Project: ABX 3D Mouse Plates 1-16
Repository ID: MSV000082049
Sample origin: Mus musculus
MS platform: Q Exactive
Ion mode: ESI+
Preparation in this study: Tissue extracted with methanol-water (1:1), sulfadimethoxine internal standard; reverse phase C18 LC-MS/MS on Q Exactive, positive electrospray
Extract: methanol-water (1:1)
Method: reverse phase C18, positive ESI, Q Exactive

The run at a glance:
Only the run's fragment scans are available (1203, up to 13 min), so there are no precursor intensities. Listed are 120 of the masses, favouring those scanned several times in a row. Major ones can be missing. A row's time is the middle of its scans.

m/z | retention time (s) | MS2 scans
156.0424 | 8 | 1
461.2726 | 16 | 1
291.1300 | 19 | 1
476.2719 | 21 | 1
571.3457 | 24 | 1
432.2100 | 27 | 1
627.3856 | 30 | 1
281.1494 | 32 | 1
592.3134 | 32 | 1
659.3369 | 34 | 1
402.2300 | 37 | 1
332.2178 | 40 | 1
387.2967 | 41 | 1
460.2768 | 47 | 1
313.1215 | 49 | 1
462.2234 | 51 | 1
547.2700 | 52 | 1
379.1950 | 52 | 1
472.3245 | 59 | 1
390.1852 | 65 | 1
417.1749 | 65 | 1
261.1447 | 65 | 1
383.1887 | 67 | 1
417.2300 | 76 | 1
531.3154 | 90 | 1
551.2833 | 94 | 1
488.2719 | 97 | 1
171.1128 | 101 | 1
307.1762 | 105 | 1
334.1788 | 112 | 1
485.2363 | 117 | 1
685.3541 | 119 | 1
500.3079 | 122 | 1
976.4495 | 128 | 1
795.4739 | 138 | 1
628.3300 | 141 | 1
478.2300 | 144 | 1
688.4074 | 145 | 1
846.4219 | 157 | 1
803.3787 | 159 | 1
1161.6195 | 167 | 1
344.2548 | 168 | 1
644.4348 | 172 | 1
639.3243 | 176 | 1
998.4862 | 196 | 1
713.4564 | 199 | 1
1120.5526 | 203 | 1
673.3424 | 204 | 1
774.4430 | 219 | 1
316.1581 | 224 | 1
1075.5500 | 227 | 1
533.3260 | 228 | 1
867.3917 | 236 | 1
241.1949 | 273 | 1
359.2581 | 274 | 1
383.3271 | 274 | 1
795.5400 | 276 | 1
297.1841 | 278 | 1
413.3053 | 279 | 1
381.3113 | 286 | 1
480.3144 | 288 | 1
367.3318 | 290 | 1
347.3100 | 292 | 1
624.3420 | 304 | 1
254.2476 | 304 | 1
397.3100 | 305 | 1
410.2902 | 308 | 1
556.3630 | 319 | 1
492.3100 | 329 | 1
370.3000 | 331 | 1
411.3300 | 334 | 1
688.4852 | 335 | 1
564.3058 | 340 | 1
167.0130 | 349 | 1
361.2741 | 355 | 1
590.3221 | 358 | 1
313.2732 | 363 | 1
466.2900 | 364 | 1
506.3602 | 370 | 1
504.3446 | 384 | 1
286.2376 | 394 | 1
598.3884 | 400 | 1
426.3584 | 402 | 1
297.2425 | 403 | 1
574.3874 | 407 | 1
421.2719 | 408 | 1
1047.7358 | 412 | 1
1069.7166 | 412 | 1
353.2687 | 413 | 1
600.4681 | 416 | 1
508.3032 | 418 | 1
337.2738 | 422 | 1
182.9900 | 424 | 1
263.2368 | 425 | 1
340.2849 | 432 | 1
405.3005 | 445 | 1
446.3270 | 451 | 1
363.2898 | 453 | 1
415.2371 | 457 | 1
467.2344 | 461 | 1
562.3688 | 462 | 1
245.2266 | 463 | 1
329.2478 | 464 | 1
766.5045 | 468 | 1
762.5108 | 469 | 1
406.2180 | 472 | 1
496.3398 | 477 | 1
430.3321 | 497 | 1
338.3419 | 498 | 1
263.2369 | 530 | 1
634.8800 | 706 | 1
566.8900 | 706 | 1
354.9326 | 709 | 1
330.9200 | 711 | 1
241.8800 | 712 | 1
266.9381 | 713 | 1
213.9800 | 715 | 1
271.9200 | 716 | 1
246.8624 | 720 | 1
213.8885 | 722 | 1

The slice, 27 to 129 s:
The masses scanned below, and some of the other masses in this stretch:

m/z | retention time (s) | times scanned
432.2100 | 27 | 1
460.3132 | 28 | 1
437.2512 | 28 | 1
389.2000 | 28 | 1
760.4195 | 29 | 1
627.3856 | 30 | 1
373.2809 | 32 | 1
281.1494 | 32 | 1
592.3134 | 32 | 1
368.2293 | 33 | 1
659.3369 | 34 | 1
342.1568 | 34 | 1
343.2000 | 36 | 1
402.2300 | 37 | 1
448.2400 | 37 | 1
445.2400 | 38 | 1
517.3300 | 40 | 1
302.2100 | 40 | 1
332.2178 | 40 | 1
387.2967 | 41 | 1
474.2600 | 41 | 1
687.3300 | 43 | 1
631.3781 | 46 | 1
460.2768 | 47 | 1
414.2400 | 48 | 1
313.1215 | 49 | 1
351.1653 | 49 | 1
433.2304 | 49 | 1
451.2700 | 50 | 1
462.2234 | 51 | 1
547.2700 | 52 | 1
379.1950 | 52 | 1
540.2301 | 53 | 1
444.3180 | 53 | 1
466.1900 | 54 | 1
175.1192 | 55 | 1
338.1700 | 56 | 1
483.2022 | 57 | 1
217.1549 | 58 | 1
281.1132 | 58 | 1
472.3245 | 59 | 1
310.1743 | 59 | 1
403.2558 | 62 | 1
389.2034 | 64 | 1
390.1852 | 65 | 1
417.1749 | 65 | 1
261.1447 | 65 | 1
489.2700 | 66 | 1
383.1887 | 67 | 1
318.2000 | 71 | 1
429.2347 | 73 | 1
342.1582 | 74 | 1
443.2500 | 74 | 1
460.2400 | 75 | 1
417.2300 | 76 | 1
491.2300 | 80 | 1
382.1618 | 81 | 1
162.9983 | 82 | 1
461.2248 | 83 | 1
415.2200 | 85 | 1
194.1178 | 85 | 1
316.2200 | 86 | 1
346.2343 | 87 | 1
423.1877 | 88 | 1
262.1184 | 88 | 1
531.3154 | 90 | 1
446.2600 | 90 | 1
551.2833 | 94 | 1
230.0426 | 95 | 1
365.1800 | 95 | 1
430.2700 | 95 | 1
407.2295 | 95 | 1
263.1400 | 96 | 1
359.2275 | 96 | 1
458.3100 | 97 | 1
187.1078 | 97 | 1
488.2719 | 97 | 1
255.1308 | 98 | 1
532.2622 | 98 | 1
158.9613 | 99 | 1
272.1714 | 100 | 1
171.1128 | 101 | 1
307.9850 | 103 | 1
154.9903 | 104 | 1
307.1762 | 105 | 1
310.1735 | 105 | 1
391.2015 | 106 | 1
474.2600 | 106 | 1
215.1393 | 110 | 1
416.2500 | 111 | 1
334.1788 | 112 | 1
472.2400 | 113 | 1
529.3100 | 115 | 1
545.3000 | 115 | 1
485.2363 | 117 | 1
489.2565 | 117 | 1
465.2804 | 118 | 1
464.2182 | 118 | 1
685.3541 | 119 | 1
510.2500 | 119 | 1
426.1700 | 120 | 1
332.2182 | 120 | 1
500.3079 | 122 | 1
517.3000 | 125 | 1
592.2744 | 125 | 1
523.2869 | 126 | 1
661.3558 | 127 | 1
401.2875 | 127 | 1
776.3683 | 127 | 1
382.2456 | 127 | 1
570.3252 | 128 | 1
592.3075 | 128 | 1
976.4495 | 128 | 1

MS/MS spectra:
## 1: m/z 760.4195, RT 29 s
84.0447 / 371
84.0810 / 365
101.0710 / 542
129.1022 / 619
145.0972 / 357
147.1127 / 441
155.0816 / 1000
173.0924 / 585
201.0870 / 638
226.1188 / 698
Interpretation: Ion C32H58N9O12+, likely [M+H]+ of C32H57N9O12; structure open. Likely class: Carboxylic acids and derivatives.
Fragment ions:
84.0447: C4H6NO+
84.0810: C5H10N+
101.0710: C4H9N2O+
129.1022: C6H13N2O+
145.0972: C6H13N2O2+
147.1127: C6H15N2O2+
155.0816: C7H11N2O2+
173.0924: C7H13N2O3+
201.0870: C8H13N2O4+
226.1188: C10H16N3O3+

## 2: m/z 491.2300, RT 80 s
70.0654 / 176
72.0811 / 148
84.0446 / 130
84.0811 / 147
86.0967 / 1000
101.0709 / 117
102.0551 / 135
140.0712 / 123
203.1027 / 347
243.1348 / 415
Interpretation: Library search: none. No formula scored well. By mass alone: 140.0712 C7H10NO2+, 102.0551 C4H8NO2+, 101.0709 C4H9N2O+, 86.0967 C5H12N+, 84.0811 C5H10N+, 84.0446 C4H6NO+, 72.0811 C4H10N+, 70.0654 C4H8N+. Commonly read as 86.0967 (leucine or isoleucine immonium), 70.0654 (proline immonium), though other structures fit.

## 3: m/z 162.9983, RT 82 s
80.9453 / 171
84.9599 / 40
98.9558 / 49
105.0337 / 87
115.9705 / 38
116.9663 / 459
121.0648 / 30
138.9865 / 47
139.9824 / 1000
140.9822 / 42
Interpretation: Reads as inorganic or metal-containing ion.

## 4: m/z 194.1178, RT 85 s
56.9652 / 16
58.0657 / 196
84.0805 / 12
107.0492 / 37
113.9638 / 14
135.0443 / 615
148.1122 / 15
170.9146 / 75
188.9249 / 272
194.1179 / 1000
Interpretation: [M]+ of C11H16NO2; a weak lead is (4-carboxyphenyl)methyl-trimethylazanium, C[N+](C)(C)Cc1ccc(C(=O)O)cc1 or something close to it. Likely class: Benzene and substituted derivatives.
Fragment ions:
58.0657: C3H8N+
107.0492: C7H7O+
135.0443: C8H7O2+
194.1179: C11H16NO2+ precursor
Possible structures for C11H16NO2 [M]+ (probability):
0.43 (4-carboxyphenyl)methyl-trimethylazanium, C[N+](C)(C)Cc1ccc(C(=O)O)cc1
0.03 (3-carboxyphenyl)methyl-trimethylazanium, C[N+](C)(C)Cc1cccc(C(=O)O)c1
0.54 other

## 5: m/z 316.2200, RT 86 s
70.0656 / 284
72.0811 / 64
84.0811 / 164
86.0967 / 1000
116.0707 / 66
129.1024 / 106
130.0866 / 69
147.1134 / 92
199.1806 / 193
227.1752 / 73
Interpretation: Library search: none. No formula scored well. By mass alone: 147.1134 C6H15N2O2+, 116.0707 C5H10NO2+, 86.0967 C5H12N+, 84.0811 C5H10N+, 72.0811 C4H10N+, 70.0656 C4H8N+. Commonly read as 86.0967 (leucine or isoleucine immonium), 84.0811 (lysine or pipecolate immonium), 70.0656 (proline immonium), though other structures fit.

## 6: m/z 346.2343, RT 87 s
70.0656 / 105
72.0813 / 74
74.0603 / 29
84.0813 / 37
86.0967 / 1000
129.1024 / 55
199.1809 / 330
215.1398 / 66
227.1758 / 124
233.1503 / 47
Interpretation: [M+H]+ of C16H31N3O5; a weak lead is Leu-Leu-Thr, CC(C)CC(N)C(=O)NC(CC(C)C)C(=O)NC(C(=O)O)C(C)O or something close to it.
Fragment ions:
70.0656: C4H8N+
72.0813: C4H10N+
86.0967: C5H12N+
129.1024: C6H13N2O+
199.1809: C11H23N2O+
215.1398: C10H19N2O3+
227.1758: C12H23N2O2+
233.1503: C10H21N2O4+

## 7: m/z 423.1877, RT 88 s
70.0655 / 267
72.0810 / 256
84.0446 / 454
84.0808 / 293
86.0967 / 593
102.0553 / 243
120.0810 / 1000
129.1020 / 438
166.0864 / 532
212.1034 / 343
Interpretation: Ion C19H27N4O7+, likely [M+H]+ of C19H26N4O7; structure open.
Fragment ions:
70.0655: C4H8N+
72.0810: C4H10N+
84.0446: C4H6NO+
84.0808: C5H10N+
86.0967: C5H12N+
102.0553: C4H8NO2+
120.0810: C8H10N+
129.1020: C6H13N2O+
166.0864: C9H12NO2+
212.1034: C9H14N3O3+
Possible structures for C19H26N4O7 [M+H]+ (probability):
0.27 Gln-Glu-Phe, NC(=O)CCC(N)C(=O)NC(CCC(=O)O)C(=O)NC(Cc1ccccc1)C(=O)O
0.10 Glu-Gln-Phe, NC(=O)CCC(NC(=O)C(N)CCC(=O)O)C(=O)NC(Cc1ccccc1)C(=O)O
0.63 other

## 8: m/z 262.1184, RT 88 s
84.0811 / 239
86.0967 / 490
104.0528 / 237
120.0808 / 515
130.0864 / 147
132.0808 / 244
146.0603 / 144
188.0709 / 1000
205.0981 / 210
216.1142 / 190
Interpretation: [M+H]+ of C13H15N3O3; probably Glycyl-tryptophan, NCC(=O)NC(Cc1c[nH]c2ccccc12)C(=O)O or a near isomer.
Fragment ions:
84.0811: C5H10N+
86.0967: C5H12N+
120.0808: C8H10N+
130.0864: C6H12NO2+
132.0808: C9H10N+
146.0603: C9H8NO+
188.0709: C11H10NO2+
205.0981: C11H13N2O2+
216.1142: C12H14N3O+

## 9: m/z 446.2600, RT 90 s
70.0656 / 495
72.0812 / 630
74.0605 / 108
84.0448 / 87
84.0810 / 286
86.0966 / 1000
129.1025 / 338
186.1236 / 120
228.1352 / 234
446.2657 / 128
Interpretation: Ion C19H36N5O7+, likely [M+H]+ of C19H35N5O7; structure open. A better scan would help confirm this.
Fragment ions:
70.0656: C4H8N+
72.0812: C4H10N+
74.0605: C3H8NO+
84.0448: C4H6NO+
84.0810: C5H10N+
86.0966: C5H12N+
129.1025: C6H13N2O+
186.1236: C8H16N3O2+
228.1352: C10H18N3O3+
446.2657: C19H36N5O7+ precursor
Possible structures for C19H35N5O7 [M+H]+ (probability):
0.08 CC(C)CC(NC(=O)C(CO)NC(=O)C(CCC(N)=O)NC(=O)C(N)C(C)C)C(=O)O (in silico)
0.04 CCC(C)C(NC(=O)C(CO)NC(=O)C(CCC(N)=O)NC(=O)C(N)C(C)C)C(=O)O (in silico)
0.88 other

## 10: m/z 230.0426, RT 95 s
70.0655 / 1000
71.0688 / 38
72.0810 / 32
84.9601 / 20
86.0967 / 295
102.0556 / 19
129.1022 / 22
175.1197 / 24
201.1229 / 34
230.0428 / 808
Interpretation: Reads as iron adduct ion (FeC9H18OS+). A better scan would help confirm this.

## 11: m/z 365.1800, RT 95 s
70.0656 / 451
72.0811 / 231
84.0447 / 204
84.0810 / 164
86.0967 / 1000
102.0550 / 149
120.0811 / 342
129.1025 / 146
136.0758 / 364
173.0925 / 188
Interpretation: Ion C15H26N4NaO5+, likely [M+Na]+ of C15H26N4O5; structure open. Another ion of the same compound would help confirm this.
Fragment ions:
70.0656: C4H8N+
72.0811: C4H10N+
84.0447: C4H6NO+
84.0810: C5H10N+
86.0967: C5H12N+
102.0550: C4H8NO2+
120.0811: C8H10N+
129.1025: C6H13N2O+
136.0758: C8H10NO+
173.0925: C7H13N2O3+

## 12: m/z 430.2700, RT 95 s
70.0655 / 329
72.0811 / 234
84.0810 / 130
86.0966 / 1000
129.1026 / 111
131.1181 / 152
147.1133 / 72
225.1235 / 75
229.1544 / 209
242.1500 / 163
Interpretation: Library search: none. Formula candidates: C24H36N3O4+ 0.65. If right, neutral C24H35N3O4, [M+H]+. If C24H36N3O4+: fragments: 242.1500 C11H20N3O3+, 229.1544 C11H21N2O3+, 225.1235 C11H17N2O3+, 147.1133 C6H15N2O2+, 131.1181 C6H15N2O+, 129.1026 C6H13N2O+, 86.0966 C5H12N+, 84.0810 C5H10N+, 72.0811 C4H10N+, 70.0655 C4H8N+.

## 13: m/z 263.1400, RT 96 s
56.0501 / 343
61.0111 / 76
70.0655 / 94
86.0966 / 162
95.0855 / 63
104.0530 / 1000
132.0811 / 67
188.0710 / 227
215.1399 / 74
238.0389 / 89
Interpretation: The ion is C14H19N2O3+. A better scan would help confirm this. Some main peaks are unassigned, so the spectrum may be mixed.

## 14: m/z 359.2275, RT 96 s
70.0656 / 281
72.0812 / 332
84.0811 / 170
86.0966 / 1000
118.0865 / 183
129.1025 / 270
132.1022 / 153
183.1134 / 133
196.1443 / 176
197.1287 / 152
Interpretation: [M+H]+ of C16H30N4O5; a weak lead is Gln-Val-Leu, CC(C)CC(NC(=O)C(NC(=O)C(N)CCC(N)=O)C(C)C)C(=O)O or something close to it.
Fragment ions:
70.0656: C4H8N+
72.0812: C4H10N+
84.0811: C5H10N+
86.0966: C5H12N+
118.0865: C5H12NO2+
129.1025: C6H13N2O+
132.1022: C6H14NO2+
183.1134: C9H15N2O2+
196.1443: C10H18N3O+
197.1287: C10H17N2O2+
Possible structures for C16H30N4O5 [M+H]+ (probability):
0.18 Gln-Val-Leu, CC(C)CC(NC(=O)C(NC(=O)C(N)CCC(N)=O)C(C)C)C(=O)O
0.10 Gln-Val-Ile, CCC(C)C(NC(=O)C(NC(=O)C(N)CCC(N)=O)C(C)C)C(=O)O
0.05 Gln-Leu-Val, CC(C)CC(NC(=O)C(N)CCC(N)=O)C(=O)NC(C(=O)O)C(C)C
0.67 other

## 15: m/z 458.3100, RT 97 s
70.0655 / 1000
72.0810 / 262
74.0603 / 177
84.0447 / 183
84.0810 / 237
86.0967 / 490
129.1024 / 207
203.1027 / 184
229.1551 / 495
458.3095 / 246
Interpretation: Best ion formula, uncertain: C20H40N7O5+.
Fragment ions:
70.0655: C4H8N+
72.0810: C4H10N+
74.0603: C3H8NO+
84.0447: C4H6NO+
84.0810: C5H10N+
86.0967: C5H12N+
129.1024: C6H13N2O+
203.1027: C8H15N2O4+
229.1551: C11H21N2O3+
458.3095: C20H40N7O5+ precursor

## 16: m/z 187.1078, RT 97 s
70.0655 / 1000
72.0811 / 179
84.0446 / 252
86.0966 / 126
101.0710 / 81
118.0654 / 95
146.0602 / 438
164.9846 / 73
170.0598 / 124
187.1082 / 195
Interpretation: [M+H]+ of C8H14N2O3; a weak lead is H-pro-ala-oh, CC(NC(=O)C1CCCN1)C(=O)O or something close to it.
Fragment ions:
70.0655: C4H8N+
72.0811: C4H10N+
84.0446: C4H6NO+
86.0966: C5H12N+
101.0710: C4H9N2O+
187.1082: C8H15N2O3+ precursor

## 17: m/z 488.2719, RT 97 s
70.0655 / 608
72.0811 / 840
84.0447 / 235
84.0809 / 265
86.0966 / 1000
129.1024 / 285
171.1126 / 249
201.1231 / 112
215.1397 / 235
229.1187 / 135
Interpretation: Best ion formula, uncertain: C21H38N5O8+.
Fragment ions:
70.0655: C4H8N+
72.0811: C4H10N+
84.0447: C4H6NO+
84.0809: C5H10N+
86.0966: C5H12N+
129.1024: C6H13N2O+
171.1126: C8H15N2O2+
201.1231: C9H17N2O3+
215.1397: C10H19N2O3+
229.1187: C10H17N2O4+

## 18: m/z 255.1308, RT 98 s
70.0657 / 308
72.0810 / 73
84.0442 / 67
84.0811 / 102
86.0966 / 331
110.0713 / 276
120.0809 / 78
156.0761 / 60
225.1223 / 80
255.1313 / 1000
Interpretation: Ion C10H20N2NaO4+, likely [M+Na]+ of C10H20N2O4; structure open. Another ion of the same compound would help confirm this.
Fragment ions:
70.0657: C4H8N+
72.0810: C4H10N+
84.0442: C4H6NO+
84.0811: C5H10N+
86.0966: C5H12N+
120.0809: C8H10N+
225.1223: C9H18N2NaO3+
255.1313: C10H20N2NaO4+ precursor

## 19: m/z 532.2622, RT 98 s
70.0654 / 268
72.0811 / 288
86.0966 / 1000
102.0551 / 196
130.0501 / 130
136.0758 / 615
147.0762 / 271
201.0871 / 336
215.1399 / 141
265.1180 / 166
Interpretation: Best ion formula, uncertain: C22H38N5O10+.
Fragment ions:
70.0654: C4H8N+
72.0811: C4H10N+
86.0966: C5H12N+
102.0551: C4H8NO2+
130.0501: C5H8NO3+
136.0758: C8H10NO+
147.0762: C5H11N2O3+
201.0871: C8H13N2O4+
215.1399: C10H19N2O3+
265.1180: C13H17N2O4+

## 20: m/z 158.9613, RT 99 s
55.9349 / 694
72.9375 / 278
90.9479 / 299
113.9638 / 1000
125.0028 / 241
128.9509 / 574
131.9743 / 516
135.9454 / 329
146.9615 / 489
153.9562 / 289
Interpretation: Reads as salt cluster ion.

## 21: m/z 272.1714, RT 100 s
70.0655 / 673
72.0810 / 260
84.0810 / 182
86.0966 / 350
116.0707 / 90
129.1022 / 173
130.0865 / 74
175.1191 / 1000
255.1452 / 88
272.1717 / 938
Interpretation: [M+H]+ of C11H21N5O3; a weak lead is Prolylarginine, N=C(N)NCCCC(NC(=O)C1CCCN1)C(=O)O or something close to it. A better scan would help confirm this.
Fragment ions:
70.0655: C4H8N+
72.0810: C4H10N+
84.0810: C5H10N+
86.0966: C5H12N+
116.0707: C5H10NO2+
129.1022: C6H13N2O+
130.0865: C6H12NO2+
175.1191: C6H15N4O2+
255.1452: C11H19N4O3+
272.1717: C11H22N5O3+ precursor

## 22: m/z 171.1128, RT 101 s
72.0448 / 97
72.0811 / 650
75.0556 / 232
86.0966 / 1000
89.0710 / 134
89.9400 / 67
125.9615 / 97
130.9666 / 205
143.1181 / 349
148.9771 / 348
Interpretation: Ion C8H15N2O2+, likely [M+H]+ of C8H14N2O2; structure open.
Fragment ions:
72.0448: C3H6NO+
72.0811: C4H10N+
75.0556: C2H7N2O+
86.0966: C5H12N+
89.0710: C3H9N2O+
143.1181: C7H15N2O+
Possible structures for C8H14N2O2 [M+H]+ (probability):
0.13 2-methyl-5-propan-2-yl-2,5-dihydropyrazine-3,6-diol, CC1N=C(O)C(C(C)C)N=C1O
0.04 3-(2-methylpropyl)piperazine-2,5-dione, CC(C)CC1NC(=O)CNC1=O
0.83 other

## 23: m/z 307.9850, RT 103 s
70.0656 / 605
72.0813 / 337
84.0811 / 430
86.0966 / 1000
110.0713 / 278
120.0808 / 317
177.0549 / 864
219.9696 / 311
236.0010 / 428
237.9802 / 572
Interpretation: Reads as iron adduct ion (FeC11H10NO6+). A better scan would help confirm this.

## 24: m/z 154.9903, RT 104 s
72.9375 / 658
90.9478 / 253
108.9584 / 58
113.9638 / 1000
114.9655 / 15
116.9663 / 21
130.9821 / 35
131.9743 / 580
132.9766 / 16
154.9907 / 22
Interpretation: Reads as inorganic or metal-containing ion.

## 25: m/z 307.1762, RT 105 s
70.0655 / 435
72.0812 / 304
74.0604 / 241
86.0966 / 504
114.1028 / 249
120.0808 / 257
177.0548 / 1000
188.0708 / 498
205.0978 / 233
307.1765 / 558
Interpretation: [M+H]+ of C15H22N4O3; probably Feruloyl agmatine, COc1cc(C=CC(=O)NCCCCNC(=N)N)ccc1O or a near isomer.
Fragment ions:
70.0655: C4H8N+
72.0812: C4H10N+
74.0604: C3H8NO+
86.0966: C5H12N+
114.1028: C5H12N3+
120.0808: C8H10N+
177.0548: C10H9O3+
188.0708: C11H10NO2+
205.0978: C11H13N2O2+
307.1765: C15H23N4O3+ precursor
Possible structures for C15H22N4O3 [M+H]+ (probability):
0.33 Feruloyl agmatine, COc1cc(C=CC(=O)NCCCCNC(=N)N)ccc1O
0.67 other

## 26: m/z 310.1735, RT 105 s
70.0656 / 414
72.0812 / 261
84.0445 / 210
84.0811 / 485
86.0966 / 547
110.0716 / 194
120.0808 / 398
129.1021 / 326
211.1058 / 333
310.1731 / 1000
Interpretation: Best ion formula, uncertain: C13H25N3NaO4+.
Fragment ions:
70.0656: C4H8N+
72.0812: C4H10N+
84.0445: C4H6NO+
84.0811: C5H10N+
86.0966: C5H12N+
110.0716: C5H8N3+
120.0808: C8H10N+
129.1021: C6H13N2O+
211.1058: C8H16N2NaO3+
310.1731: C13H25N3NaO4+ precursor

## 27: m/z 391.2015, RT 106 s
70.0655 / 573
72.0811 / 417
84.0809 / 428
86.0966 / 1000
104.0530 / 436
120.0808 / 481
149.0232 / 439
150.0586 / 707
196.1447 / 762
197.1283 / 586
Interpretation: [M+H]+ of C16H30N4O5S; a weak lead is Gln-Leu-Met, CSCCC(NC(=O)C(CC(C)C)NC(=O)C(N)CCC(N)=O)C(=O)O or something close to it.
Fragment ions:
70.0655: C4H8N+
72.0811: C4H10N+
84.0809: C5H10N+
86.0966: C5H12N+
104.0530: C4H10NS+
120.0808: C8H10N+
149.0232: C8H5O3+
150.0586: C5H12NO2S+
196.1447: C10H18N3O+
197.1283: C10H17N2O2+
Possible structures for C16H30N4O5S [M+H]+ (probability):
0.18 Gln-Leu-Met, CSCCC(NC(=O)C(CC(C)C)NC(=O)C(N)CCC(N)=O)C(=O)O
0.14 Gln-Ile-Met, CCC(C)C(NC(=O)C(N)CCC(N)=O)C(=O)NC(CCSC)C(=O)O
0.68 other

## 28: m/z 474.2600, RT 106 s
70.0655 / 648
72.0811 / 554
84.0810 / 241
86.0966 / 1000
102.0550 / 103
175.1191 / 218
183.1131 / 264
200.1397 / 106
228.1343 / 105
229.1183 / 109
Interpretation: Best ion formula, uncertain: C25H36N3O6+. The call may need more than this one scan.
Fragment ions:
70.0655: C4H8N+
72.0811: C4H10N+
84.0810: C5H10N+
86.0966: C5H12N+
102.0550: C4H8NO2+
183.1131: C9H15N2O2+
200.1397: C9H18N3O2+
228.1343: C10H18N3O3+
229.1183: C10H17N2O4+
Possible structures for C25H35N3O6 [M+H]+ (probability):
0.26 Di-dihydrocaffeoyl spermidine, O=C(CCc1ccc(O)c(O)c1)NCCCCNCCCNC(=O)CCc1ccc(O)c(O)c1
0.04 NCCCN(CCCCNC(=O)CCc1ccc(O)c(O)c1)C(=O)CCc1ccc(O)c(O)c1
0.04 NCCCCN(CCCNC(=O)CCc1ccc(O)c(O)c1)C(=O)CCc1ccc(O)c(O)c1
0.03 NCCCNCCCCN(C(=O)CCc1ccc(O)c(O)c1)C(=O)CCc1ccc(O)c(O)c1
0.63 other

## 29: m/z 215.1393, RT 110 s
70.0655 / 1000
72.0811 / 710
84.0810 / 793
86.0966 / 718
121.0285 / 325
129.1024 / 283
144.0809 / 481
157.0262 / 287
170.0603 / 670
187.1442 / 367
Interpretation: Best ion formula, uncertain: C10H19N2O3+.
Fragment ions:
70.0655: C4H8N+
72.0811: C4H10N+
84.0810: C5H10N+
86.0966: C5H12N+
129.1024: C6H13N2O+
144.0809: C10H10N+
187.1442: C9H19N2O2+

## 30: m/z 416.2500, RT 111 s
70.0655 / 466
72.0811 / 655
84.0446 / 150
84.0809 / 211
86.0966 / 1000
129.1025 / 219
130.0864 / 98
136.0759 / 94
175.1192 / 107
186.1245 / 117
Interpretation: Best ion formula, uncertain: C18H34N5O6+.
Fragment ions:
70.0655: C4H8N+
72.0811: C4H10N+
84.0446: C4H6NO+
84.0809: C5H10N+
86.0966: C5H12N+
129.1025: C6H13N2O+
130.0864: C6H12NO2+
136.0759: C8H10NO+
175.1192: C6H15N4O2+
186.1245: C8H16N3O2+

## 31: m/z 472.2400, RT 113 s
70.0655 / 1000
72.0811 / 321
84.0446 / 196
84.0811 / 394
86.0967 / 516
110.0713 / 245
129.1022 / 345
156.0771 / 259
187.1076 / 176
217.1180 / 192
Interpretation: Best ion formula, uncertain: C20H34N5O8+.
Fragment ions:
70.0655: C4H8N+
72.0811: C4H10N+
84.0446: C4H6NO+
84.0811: C5H10N+
86.0967: C5H12N+
110.0713: C5H8N3+
129.1022: C6H13N2O+
156.0771: C6H10N3O2+
187.1076: C8H15N2O3+
217.1180: C9H17N2O4+

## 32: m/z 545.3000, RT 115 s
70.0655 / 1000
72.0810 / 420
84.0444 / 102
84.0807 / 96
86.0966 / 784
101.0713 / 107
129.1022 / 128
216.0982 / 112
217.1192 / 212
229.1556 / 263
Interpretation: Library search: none. No formula scored well. By mass alone: 129.1022 C6H13N2O+, 101.0713 C4H9N2O+, 86.0966 C5H12N+, 84.0807 C5H10N+, 84.0444 C4H6NO+, 72.0810 C4H10N+, 70.0655 C4H8N+. Commonly read as 86.0966 (leucine or isoleucine immonium), 70.0655 (proline immonium), though other structures fit.

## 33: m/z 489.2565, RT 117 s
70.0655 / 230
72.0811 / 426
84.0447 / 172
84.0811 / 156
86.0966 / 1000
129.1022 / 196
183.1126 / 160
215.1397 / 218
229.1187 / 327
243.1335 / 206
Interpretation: Best ion formula, uncertain: C21H37N4O9+. A better scan would help confirm this.
Fragment ions:
70.0655: C4H8N+
72.0811: C4H10N+
84.0447: C4H6NO+
84.0811: C5H10N+
86.0966: C5H12N+
129.1022: C6H13N2O+
183.1126: C9H15N2O2+
215.1397: C10H19N2O3+
229.1187: C10H17N2O4+
243.1335: C11H19N2O4+

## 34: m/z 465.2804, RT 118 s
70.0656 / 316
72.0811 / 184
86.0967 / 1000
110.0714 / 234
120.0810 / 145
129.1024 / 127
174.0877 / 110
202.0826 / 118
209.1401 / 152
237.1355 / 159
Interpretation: Best ion formula, uncertain: C22H37N6O5+. A better scan would help confirm this.
Fragment ions:
70.0656: C4H8N+
72.0811: C4H10N+
86.0967: C5H12N+
110.0714: C5H8N3+
120.0810: C8H10N+
129.1024: C6H13N2O+
174.0877: C6H12N3O3+
202.0826: C7H12N3O4+
209.1401: C10H17N4O+
237.1355: C11H17N4O2+

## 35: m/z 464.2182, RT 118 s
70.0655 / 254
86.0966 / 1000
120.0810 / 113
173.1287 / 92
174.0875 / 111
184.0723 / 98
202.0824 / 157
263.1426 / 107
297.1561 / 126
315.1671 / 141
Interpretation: Ion C18H34N5O7S+, likely [M+H]+ of C18H33N5O7S; structure open. Likely class: Polypeptides.
Fragment ions:
70.0655: C4H8N+
86.0966: C5H12N+
120.0810: C8H10N+
173.1287: C8H17N2O2+
174.0875: C6H12N3O3+
202.0824: C7H12N3O4+
263.1426: C11H23N2O3S+
297.1561: C13H21N4O4+
315.1671: C13H23N4O5+
Possible structures for C18H33N5O7S [M+H]+ (probability):
0.10 CCC(C)C(NC(=O)C(CO)NC(=O)C(N)CC(N)=O)C(=O)NC(CCSC)C(=O)O (in silico)
0.06 CSCCC(NC(=O)C(CC(C)C)NC(=O)C(CO)NC(=O)C(N)CC(N)=O)C(=O)O (in silico)
0.84 other

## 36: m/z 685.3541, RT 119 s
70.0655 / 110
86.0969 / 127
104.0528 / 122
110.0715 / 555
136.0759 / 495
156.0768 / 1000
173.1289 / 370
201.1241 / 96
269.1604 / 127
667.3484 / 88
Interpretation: Ion C29H49N8O11+, likely [M+H]+ of C29H48N8O11; structure open.
Fragment ions:
70.0655: C4H8N+
86.0969: C5H12N+
110.0715: C5H8N3+
136.0759: C8H10NO+
156.0768: C6H10N3O2+
173.1289: C8H17N2O2+
201.1241: C9H17N2O3+

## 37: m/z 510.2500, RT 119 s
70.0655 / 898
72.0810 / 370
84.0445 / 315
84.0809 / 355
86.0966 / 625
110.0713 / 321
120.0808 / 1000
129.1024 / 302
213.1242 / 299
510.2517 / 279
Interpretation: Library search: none. Formula candidates: C30H32N5O3+ 0.13. By mass alone: 129.1024 C6H13N2O+, 120.0808 C8H10N+, 110.0713 C5H8N3+, 86.0966 C5H12N+, 84.0809 C5H10N+, 84.0445 C4H6NO+, 72.0810 C4H10N+, 70.0655 C4H8N+. Commonly read as 120.0808 (phenylalanine immonium), 110.0713 (histidine immonium), 86.0966 (leucine or isoleucine immonium), though other structures fit.

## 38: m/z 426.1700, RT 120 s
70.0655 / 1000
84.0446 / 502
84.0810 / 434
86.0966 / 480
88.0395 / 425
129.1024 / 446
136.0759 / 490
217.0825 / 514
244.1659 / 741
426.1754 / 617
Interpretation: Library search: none. Formula candidates: C19H28N3O6S+ 0.35. By mass alone: 136.0759 C8H10NO+, 129.1024 C6H13N2O+, 88.0395 C3H6NO2+, 86.0966 C5H12N+, 84.0810 C5H10N+, 84.0446 C4H6NO+, 70.0655 C4H8N+. Commonly read as 136.0759 (tyrosine immonium), 86.0966 (leucine or isoleucine immonium), 84.0810 (lysine or pipecolate immonium), though other structures fit.

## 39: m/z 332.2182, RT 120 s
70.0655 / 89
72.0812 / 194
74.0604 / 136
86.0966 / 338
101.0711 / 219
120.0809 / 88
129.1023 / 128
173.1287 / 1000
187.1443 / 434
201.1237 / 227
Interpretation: Ion C15H30N3O5+, likely [M+H]+ of C15H29N3O5; structure open.
Fragment ions:
70.0655: C4H8N+
72.0812: C4H10N+
74.0604: C3H8NO+
86.0966: C5H12N+
101.0711: C4H9N2O+
120.0809: C8H10N+
129.1023: C6H13N2O+
173.1287: C8H17N2O2+
187.1443: C9H19N2O2+
201.1237: C9H17N2O3+
Possible structures for C15H29N3O5 [M+H]+ (probability):
0.20 Thr-Val-Leu, CC(C)CC(NC(=O)C(NC(=O)C(N)C(C)O)C(C)C)C(=O)O
0.14 Thr-Val-Ile, CCC(C)C(NC(=O)C(NC(=O)C(N)C(C)O)C(C)C)C(=O)O
0.66 other

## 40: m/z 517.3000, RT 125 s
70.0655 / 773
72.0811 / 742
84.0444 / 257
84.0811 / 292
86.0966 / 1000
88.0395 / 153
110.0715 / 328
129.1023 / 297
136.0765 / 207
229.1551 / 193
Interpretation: Best ion formula, uncertain: C22H41N6O8+. A better scan would help confirm this.
Fragment ions:
70.0655: C4H8N+
72.0811: C4H10N+
84.0444: C4H6NO+
84.0811: C5H10N+
86.0966: C5H12N+
88.0395: C3H6NO2+
110.0715: C5H8N3+
129.1023: C6H13N2O+
136.0765: C8H10NO+
229.1551: C11H21N2O3+

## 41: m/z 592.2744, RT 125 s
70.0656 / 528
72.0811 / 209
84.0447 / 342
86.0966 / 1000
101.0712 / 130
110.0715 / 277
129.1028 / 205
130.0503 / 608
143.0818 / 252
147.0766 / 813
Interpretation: Best ion formula, uncertain: C26H38N7O9+. Another ion of the same compound would help confirm this.
Fragment ions:
70.0656: C4H8N+
72.0811: C4H10N+
84.0447: C4H6NO+
86.0966: C5H12N+
101.0712: C4H9N2O+
110.0715: C5H8N3+
129.1028: C6H13N2O+
130.0503: C5H8NO3+
143.0818: C6H11N2O2+
147.0766: C5H11N2O3+

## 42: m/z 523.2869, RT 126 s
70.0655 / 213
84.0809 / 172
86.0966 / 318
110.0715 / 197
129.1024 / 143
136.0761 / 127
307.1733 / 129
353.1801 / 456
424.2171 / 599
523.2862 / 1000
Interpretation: Best ion formula, uncertain: C22H40N6NaO7+. Another ion of the same compound would help confirm this.
Fragment ions:
70.0655: C4H8N+
84.0809: C5H10N+
86.0966: C5H12N+
110.0715: C5H8N3+
129.1024: C6H13N2O+
136.0761: C8H10NO+
353.1801: C14H26N4NaO5+
424.2171: C17H31N5NaO6+
523.2862: C22H40N6NaO7+ precursor

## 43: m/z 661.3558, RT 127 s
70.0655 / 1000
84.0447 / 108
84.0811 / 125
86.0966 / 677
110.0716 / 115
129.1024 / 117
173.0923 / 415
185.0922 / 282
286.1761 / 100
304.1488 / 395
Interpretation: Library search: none. No formula scored well. By mass alone: 173.0923 C7H13N2O3+, 129.1024 C6H13N2O+, 110.0716 C5H8N3+, 86.0966 C5H12N+, 84.0811 C5H10N+, 84.0447 C4H6NO+, 70.0655 C4H8N+. Commonly read as 86.0966 (leucine or isoleucine immonium), 70.0655 (proline immonium), though other structures fit.

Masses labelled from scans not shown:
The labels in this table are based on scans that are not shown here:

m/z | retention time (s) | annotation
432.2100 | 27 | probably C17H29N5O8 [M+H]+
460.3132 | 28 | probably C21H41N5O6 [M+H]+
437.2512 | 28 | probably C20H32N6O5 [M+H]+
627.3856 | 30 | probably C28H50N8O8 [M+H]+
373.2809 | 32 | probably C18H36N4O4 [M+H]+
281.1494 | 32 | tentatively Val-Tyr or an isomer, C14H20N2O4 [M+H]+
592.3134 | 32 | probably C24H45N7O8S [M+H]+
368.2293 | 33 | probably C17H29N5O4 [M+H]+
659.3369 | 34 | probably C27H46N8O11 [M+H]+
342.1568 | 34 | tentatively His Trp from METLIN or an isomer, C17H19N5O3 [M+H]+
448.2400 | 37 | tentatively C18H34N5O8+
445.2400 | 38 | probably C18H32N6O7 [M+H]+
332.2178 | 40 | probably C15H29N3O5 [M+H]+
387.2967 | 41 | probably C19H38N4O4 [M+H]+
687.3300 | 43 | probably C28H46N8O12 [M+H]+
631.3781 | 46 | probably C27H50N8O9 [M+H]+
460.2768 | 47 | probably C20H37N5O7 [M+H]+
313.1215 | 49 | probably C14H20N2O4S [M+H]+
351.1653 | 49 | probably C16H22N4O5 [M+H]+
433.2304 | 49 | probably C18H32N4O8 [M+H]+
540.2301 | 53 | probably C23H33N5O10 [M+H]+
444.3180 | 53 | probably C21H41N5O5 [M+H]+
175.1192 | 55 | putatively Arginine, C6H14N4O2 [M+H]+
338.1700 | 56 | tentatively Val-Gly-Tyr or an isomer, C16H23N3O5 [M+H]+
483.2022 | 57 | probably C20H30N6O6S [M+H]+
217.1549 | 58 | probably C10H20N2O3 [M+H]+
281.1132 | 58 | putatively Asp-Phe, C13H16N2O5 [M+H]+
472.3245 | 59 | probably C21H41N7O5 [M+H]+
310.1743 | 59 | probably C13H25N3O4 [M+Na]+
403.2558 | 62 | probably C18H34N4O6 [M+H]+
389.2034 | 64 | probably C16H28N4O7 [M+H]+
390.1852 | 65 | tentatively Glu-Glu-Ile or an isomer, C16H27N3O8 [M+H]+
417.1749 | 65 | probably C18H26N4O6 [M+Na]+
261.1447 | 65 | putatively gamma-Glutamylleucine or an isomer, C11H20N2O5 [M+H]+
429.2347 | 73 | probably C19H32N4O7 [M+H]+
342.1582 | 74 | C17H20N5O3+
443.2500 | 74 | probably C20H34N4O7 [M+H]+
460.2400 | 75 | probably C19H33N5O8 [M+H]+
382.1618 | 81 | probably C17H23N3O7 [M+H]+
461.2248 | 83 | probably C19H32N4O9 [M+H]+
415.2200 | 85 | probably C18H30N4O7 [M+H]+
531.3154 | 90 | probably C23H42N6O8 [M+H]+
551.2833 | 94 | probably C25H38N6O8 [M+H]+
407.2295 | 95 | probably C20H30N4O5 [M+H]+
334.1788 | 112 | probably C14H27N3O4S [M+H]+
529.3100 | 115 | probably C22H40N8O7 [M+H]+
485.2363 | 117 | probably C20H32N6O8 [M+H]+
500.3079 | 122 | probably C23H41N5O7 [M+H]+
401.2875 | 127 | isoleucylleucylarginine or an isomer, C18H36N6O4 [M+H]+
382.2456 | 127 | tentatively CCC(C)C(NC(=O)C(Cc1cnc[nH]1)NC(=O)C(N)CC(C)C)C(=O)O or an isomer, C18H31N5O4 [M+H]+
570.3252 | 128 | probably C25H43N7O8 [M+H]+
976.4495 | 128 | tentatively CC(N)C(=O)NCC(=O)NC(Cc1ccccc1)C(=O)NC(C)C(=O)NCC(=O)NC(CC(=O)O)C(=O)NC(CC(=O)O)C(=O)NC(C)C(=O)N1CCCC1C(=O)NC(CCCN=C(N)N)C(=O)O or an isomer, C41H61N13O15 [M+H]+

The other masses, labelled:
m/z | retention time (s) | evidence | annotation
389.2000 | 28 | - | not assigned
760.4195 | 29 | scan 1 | probably C32H57N9O12 [M+H]+
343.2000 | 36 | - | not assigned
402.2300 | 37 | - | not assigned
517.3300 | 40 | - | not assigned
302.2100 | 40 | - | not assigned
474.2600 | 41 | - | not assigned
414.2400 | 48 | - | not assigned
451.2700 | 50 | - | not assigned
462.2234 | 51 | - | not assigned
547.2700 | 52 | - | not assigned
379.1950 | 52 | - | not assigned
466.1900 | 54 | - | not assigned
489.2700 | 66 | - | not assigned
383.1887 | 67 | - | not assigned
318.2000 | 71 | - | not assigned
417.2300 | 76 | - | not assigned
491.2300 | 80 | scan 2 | not assigned
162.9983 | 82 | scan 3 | probably an inorganic or metal-containing ion
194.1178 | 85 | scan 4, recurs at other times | tentatively (4-carboxyphenyl)methyl-trimethylazanium or an isomer, C11H16NO2 [M]+, usually a lab contaminant (perhaps background, or a peak's tail)
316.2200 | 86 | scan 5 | not assigned
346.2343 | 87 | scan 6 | tentatively Leu-Leu-Thr or an isomer, C16H31N3O5 [M+H]+
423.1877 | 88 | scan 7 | probably C19H26N4O7 [M+H]+
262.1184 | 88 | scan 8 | likely Glycyl-tryptophan or an isomer, C13H15N3O3 [M+H]+
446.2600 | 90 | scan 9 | probably C19H35N5O7 [M+H]+
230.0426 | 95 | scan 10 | probably an iron adduct ion
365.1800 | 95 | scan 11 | probably C15H26N4O5 [M+Na]+
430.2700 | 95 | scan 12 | not assigned
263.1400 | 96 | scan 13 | probably C14H19N2O3+ (the spectrum may be mixed)
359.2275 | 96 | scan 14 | tentatively Gln-Val-Leu or an isomer, C16H30N4O5 [M+H]+
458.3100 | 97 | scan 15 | tentatively C20H40N7O5+
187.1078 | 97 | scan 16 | tentatively H-pro-ala-oh or an isomer, C8H14N2O3 [M+H]+
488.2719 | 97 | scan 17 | tentatively C21H38N5O8+
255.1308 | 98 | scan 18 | probably C10H20N2O4 [M+Na]+
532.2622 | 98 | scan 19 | tentatively C22H38N5O10+
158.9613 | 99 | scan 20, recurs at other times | probably a salt cluster ion (perhaps background, or a peak's tail)
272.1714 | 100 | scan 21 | tentatively Prolylarginine or an isomer, C11H21N5O3 [M+H]+
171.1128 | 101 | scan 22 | probably C8H14N2O2 [M+H]+
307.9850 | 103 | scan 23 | probably an iron adduct ion
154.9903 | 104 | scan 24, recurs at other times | probably an inorganic or metal-containing ion (perhaps background, or a peak's tail)
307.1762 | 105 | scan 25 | likely Feruloyl agmatine or an isomer, C15H22N4O3 [M+H]+
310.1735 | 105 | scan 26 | tentatively C13H25N3NaO4+
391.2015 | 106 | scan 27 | tentatively Gln-Leu-Met or an isomer, C16H30N4O5S [M+H]+
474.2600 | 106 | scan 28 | tentatively C25H36N3O6+
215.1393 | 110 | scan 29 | tentatively C10H19N2O3+
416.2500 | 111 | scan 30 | tentatively C18H34N5O6+
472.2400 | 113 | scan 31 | tentatively C20H34N5O8+
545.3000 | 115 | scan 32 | not assigned
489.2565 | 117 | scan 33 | tentatively C21H37N4O9+
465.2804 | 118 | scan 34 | tentatively C22H37N6O5+
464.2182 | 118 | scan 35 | probably C18H33N5O7S [M+H]+
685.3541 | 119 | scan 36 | probably C29H48N8O11 [M+H]+
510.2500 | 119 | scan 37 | not assigned
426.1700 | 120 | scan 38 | not assigned
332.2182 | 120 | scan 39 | probably C15H29N3O5 [M+H]+
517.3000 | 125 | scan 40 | tentatively C22H41N6O8+
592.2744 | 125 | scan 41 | tentatively C26H38N7O9+
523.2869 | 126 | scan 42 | tentatively C22H40N6NaO7+
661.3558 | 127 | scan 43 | not assigned
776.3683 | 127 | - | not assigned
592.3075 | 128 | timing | probably [M+Na]+ of the molecule that gives 570.3252 (C25H43N7O8)

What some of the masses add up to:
- At 128 s, 2 masses probably come from one molecule, C25H43N7O8: 570.3252 [M+H]+ and 592.3075 [M+Na]+.